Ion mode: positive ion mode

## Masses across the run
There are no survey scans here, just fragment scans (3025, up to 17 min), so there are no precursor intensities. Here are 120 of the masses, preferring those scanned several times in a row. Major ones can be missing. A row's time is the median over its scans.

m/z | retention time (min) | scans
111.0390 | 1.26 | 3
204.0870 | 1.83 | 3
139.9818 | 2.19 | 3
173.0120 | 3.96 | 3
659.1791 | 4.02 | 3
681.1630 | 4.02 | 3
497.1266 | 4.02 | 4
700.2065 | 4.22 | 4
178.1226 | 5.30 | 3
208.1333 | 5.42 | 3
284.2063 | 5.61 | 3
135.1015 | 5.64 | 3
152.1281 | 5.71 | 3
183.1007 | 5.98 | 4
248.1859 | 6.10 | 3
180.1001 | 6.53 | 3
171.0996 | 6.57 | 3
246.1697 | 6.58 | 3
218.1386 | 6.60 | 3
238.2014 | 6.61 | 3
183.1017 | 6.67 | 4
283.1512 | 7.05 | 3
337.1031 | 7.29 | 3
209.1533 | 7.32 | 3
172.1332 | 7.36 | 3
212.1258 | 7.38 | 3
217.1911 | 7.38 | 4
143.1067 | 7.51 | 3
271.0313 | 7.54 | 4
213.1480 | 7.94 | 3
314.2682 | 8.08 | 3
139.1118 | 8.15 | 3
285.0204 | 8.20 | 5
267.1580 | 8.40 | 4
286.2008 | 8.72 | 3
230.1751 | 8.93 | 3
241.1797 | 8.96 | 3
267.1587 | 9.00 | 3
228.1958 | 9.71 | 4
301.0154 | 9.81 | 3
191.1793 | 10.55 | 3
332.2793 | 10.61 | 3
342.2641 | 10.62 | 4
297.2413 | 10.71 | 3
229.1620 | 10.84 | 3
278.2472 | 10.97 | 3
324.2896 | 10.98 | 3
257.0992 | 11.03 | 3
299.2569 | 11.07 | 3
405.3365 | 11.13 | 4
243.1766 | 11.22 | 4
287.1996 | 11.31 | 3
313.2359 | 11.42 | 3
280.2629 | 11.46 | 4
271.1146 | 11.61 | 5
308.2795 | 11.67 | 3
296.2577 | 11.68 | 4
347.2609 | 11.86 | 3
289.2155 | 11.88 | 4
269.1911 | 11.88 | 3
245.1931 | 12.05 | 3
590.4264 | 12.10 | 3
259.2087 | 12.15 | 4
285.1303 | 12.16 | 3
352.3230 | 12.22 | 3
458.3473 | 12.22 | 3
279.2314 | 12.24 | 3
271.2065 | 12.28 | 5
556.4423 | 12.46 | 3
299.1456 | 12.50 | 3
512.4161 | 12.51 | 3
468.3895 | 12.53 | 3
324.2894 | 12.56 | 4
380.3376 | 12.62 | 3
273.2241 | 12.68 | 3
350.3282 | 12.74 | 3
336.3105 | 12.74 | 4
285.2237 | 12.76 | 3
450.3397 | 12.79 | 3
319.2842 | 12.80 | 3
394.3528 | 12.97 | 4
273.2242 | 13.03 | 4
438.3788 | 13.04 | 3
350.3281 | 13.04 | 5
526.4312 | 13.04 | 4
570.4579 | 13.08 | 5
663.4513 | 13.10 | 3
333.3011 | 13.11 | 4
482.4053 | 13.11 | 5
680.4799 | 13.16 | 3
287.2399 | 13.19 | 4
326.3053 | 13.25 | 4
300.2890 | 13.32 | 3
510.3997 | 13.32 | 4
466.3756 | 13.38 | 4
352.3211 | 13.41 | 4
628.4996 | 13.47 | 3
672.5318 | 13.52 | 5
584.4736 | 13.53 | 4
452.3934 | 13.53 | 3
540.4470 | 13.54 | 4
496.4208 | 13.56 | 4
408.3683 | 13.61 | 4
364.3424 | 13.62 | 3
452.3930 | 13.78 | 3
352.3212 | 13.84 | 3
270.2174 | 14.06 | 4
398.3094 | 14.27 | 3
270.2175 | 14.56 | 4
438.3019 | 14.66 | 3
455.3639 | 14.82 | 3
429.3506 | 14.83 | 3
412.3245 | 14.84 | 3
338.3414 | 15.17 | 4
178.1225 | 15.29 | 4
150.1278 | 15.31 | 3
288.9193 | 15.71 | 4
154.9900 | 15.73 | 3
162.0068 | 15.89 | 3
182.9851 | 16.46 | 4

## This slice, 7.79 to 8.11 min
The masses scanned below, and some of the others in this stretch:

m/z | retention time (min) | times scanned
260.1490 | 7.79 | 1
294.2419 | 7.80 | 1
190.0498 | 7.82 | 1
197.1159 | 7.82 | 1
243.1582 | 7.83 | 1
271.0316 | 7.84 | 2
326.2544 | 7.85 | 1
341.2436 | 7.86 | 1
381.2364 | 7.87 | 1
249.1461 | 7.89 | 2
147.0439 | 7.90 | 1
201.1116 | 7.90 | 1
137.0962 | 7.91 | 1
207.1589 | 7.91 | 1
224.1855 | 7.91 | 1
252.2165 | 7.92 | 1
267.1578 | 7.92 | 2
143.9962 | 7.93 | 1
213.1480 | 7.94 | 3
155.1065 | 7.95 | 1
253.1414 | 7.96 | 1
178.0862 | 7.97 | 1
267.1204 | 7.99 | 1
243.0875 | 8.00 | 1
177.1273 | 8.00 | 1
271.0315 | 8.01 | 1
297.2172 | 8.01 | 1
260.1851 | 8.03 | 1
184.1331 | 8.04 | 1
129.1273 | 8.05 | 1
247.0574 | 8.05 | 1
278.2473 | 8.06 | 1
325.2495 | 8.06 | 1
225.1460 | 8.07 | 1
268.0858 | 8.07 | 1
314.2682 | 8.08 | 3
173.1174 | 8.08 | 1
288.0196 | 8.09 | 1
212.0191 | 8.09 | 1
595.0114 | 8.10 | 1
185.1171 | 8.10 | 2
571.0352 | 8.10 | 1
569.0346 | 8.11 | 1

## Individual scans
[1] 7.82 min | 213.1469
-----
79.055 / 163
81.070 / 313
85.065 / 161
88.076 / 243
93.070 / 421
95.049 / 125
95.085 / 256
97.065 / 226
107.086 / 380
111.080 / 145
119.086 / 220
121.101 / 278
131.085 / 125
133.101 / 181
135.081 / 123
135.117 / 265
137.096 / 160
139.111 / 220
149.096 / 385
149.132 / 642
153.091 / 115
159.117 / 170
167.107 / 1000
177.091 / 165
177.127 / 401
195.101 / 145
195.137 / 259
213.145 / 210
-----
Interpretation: C12H21O3+; most likely C12H20O3 as [M+H]+. No structure assigned. Confidence 0.82.

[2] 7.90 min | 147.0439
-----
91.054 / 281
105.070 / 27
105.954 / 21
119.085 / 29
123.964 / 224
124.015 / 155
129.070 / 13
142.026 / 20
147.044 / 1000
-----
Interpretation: Composition C9H7O2+; not identified further.

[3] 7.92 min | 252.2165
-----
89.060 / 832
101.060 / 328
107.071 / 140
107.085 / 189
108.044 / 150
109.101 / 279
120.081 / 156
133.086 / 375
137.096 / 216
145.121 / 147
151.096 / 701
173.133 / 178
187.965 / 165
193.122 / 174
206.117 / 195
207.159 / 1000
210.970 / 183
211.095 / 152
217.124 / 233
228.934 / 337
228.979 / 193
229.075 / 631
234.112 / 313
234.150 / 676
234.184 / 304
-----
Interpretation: Tentative composition C12H30NO4+. Confidence 0.52.

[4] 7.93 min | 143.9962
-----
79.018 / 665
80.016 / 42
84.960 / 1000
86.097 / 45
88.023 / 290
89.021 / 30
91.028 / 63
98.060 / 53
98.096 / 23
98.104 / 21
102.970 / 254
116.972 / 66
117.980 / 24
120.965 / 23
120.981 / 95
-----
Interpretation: Likely calcium adduct ion: CaC3H6NO3+. Confidence 0.58.

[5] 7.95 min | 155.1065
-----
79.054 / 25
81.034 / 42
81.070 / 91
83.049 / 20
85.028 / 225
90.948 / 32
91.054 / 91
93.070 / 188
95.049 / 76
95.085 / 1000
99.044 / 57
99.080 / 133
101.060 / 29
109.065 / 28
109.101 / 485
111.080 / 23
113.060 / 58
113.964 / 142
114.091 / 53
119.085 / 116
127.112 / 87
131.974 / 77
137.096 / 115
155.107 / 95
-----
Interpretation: Composition C9H15O2+; not identified further. Confidence 1.00.

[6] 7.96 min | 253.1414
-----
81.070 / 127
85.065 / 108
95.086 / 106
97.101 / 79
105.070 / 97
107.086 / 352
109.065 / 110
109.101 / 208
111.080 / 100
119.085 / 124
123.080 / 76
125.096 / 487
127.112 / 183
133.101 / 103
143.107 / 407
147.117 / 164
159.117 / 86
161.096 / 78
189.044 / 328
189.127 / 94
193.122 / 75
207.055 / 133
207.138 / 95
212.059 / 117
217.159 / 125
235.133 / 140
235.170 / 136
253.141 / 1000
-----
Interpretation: Tentative composition C12H22NaO4+. This spectrum alone may not be enough to confirm it. Confidence 0.67.

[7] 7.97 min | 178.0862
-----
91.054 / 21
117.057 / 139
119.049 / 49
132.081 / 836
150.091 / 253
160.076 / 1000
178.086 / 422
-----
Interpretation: C10H12NO2+; most likely C10H11NO2 as [M+H]+. No structure assigned. Confidence 0.82.

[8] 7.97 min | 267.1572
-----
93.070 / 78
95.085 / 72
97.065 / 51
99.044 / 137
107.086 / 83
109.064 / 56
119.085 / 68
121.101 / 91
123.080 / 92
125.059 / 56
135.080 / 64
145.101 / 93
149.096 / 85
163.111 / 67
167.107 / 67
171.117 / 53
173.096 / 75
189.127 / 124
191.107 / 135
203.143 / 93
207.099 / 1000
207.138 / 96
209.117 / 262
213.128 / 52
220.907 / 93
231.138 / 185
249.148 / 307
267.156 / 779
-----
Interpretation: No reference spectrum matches. Formula: undetermined. Precursor loses H2O to 249.148. Small ions: 145.101 C11H13+, 121.101 C9H13+, 107.086 C8H11+, 95.085 C7H11+, 93.070 C7H9+.

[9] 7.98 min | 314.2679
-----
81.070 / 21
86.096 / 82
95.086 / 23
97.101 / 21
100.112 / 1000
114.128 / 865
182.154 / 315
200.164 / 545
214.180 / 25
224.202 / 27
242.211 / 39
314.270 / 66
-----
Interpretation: Composition C18H36NO3+; not identified further. Confidence 1.00.

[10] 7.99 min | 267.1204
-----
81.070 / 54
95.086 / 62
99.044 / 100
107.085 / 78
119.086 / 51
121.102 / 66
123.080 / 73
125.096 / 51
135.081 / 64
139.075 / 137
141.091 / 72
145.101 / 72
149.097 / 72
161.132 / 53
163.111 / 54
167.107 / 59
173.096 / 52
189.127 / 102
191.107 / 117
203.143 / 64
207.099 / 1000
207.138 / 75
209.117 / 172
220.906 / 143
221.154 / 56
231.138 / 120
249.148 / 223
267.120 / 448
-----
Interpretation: C12H20NaO5+; most likely C12H20O5 as [M+Na]+. No structure assigned. This scan alone may not settle the call. Confidence 0.89.

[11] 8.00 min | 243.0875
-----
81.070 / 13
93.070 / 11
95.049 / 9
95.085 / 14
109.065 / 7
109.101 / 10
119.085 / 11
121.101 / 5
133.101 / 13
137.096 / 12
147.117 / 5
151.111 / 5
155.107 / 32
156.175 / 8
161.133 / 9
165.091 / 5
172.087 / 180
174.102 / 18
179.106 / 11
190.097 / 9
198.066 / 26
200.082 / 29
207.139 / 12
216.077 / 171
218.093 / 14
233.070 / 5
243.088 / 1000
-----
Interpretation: Likely lumichrome, Cc1cc2nc3[nH]c(=O)[nH]c(=O)c3nc2cc1C or a close isomer (C12H10N4O2, [M+H]+). Confidence 0.87.

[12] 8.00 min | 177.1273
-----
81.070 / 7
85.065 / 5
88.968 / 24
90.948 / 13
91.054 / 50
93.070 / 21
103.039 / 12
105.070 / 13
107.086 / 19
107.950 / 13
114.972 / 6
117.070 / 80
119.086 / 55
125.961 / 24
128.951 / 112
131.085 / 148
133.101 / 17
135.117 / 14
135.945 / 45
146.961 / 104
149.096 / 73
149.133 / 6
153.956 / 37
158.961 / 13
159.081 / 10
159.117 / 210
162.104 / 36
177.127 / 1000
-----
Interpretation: Comes out with scan 1, and together they fit one molecule, C12H20O3, as [M+H]+ there and [M+H-2H2O]+ here. So this ion is probably C12H17O+.

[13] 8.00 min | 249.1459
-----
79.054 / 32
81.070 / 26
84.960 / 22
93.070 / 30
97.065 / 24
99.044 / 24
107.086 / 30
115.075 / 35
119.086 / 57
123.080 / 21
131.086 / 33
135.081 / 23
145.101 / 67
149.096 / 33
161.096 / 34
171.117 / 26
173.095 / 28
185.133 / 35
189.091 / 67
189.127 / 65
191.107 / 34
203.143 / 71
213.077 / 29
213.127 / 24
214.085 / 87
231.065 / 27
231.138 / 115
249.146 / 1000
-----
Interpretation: C13H22NaO3+; most likely C13H22O3 as [M+Na]+. No structure assigned. Another ion of the same compound would help confirm this. Confidence 0.78.

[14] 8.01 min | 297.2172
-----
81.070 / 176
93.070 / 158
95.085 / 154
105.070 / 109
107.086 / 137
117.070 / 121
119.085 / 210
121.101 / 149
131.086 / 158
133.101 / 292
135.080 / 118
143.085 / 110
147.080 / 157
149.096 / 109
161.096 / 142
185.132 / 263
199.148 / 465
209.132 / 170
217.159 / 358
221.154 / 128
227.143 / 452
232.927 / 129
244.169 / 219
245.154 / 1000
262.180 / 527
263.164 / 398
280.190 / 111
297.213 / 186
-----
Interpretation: Level 4: C16H25NO3 | [M+NH4]+.

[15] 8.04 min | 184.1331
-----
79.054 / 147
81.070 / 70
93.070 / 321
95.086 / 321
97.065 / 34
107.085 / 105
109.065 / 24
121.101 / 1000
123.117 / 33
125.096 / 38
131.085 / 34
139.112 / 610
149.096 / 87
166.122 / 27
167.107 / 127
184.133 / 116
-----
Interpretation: Composition C10H18NO2+; not identified further. Confidence 1.00.

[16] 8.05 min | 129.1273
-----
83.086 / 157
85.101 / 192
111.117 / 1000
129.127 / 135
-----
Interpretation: Composition C8H17O+; not identified further. Confidence 1.00.

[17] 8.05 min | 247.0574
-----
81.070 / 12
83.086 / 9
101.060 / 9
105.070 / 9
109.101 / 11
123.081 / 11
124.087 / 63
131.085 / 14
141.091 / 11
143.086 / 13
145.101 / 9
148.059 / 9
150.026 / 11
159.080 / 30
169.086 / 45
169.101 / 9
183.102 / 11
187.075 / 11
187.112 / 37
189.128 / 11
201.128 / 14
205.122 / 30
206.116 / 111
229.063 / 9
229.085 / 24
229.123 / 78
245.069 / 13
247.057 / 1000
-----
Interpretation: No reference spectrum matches. Formula: undetermined. Small ions: 105.070 C8H9+, 81.070 C6H9+.

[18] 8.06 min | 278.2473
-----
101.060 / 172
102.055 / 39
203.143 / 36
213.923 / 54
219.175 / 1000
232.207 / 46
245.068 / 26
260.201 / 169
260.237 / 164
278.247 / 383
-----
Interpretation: C18H32NO+; most likely C18H31NO as [M+H]+. No structure assigned. Confidence 0.74. Class: Benzene and substituted derivatives.

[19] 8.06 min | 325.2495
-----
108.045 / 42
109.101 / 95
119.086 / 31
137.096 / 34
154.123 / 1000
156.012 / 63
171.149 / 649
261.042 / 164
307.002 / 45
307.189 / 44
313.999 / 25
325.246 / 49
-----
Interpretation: C18H33N2O3+; most likely C18H32N2O3 as [M+H]+. No structure assigned. Confidence 0.82.

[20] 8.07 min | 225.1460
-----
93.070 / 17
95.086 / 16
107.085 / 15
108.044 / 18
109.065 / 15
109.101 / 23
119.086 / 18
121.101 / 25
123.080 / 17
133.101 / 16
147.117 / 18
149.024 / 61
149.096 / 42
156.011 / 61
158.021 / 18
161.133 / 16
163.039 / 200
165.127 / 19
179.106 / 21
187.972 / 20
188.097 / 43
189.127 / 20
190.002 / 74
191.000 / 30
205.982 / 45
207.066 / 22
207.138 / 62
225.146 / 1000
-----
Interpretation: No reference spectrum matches. Formula: undetermined. Small ions: 149.096 C10H13O+.

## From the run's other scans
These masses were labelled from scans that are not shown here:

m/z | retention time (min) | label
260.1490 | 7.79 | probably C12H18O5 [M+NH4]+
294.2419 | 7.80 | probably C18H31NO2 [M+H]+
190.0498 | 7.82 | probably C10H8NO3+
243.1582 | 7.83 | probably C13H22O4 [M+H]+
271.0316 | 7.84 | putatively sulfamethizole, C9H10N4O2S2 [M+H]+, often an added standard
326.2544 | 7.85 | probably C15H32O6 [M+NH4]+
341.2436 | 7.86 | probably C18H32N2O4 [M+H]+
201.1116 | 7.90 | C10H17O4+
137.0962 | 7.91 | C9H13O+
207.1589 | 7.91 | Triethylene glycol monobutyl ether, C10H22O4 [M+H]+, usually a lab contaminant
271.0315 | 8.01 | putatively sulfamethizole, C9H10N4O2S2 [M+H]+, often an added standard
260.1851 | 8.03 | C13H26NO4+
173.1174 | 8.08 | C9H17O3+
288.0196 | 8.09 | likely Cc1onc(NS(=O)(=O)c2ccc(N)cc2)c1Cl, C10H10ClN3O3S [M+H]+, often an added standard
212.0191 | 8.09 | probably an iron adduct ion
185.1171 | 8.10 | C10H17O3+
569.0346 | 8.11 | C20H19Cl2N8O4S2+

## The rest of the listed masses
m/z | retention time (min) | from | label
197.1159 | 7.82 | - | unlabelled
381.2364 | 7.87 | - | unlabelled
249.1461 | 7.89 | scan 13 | probably C13H22O3 [M+Na]+
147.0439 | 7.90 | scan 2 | probably C9H7O2+
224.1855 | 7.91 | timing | probably [M+NH4]+ of the molecule that gives 207.1589 (Triethylene glycol monobutyl ether), usually a lab contaminant
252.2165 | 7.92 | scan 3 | tentatively C12H30NO4+
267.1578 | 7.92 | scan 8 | unlabelled
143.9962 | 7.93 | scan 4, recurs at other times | probably a calcium adduct ion (perhaps background, or a peak's tail)
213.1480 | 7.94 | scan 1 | probably C12H20O3 [M+H]+
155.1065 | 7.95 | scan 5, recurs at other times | C9H15O2+ (perhaps background, or a peak's tail)
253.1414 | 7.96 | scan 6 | tentatively C12H22NaO4+
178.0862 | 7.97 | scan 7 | probably C10H11NO2 [M+H]+
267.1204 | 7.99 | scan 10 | probably C12H20O5 [M+Na]+
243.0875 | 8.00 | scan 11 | likely lumichrome or an isomer, C12H10N4O2 [M+H]+
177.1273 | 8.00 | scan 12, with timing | probably [M+H-2H2O]+ of the molecule that gives 213.1480 (C12H20O3)
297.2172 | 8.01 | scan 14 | probably C16H25NO3 [M+NH4]+
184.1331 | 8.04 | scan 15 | C10H18NO2+
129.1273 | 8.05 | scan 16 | C8H17O+
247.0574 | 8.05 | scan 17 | unlabelled
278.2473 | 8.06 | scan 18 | probably C18H31NO [M+H]+
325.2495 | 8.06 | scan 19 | probably C18H32N2O3 [M+H]+
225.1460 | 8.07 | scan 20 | unlabelled
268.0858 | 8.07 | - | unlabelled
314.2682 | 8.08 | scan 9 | C18H36NO3+
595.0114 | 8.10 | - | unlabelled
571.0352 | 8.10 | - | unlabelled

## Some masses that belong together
- At 7.91 min, 2 masses probably come from one molecule, Triethylene glycol monobutyl ether (C10H22O4), usually a lab contaminant: 207.1589 [M+H]+ and 224.1855 [M+NH4]+.
- At 7.94 min, 2 masses probably come from one molecule, C12H20O3: 213.1480 [M+H]+ and 177.1273 [M+H-2H2O]+.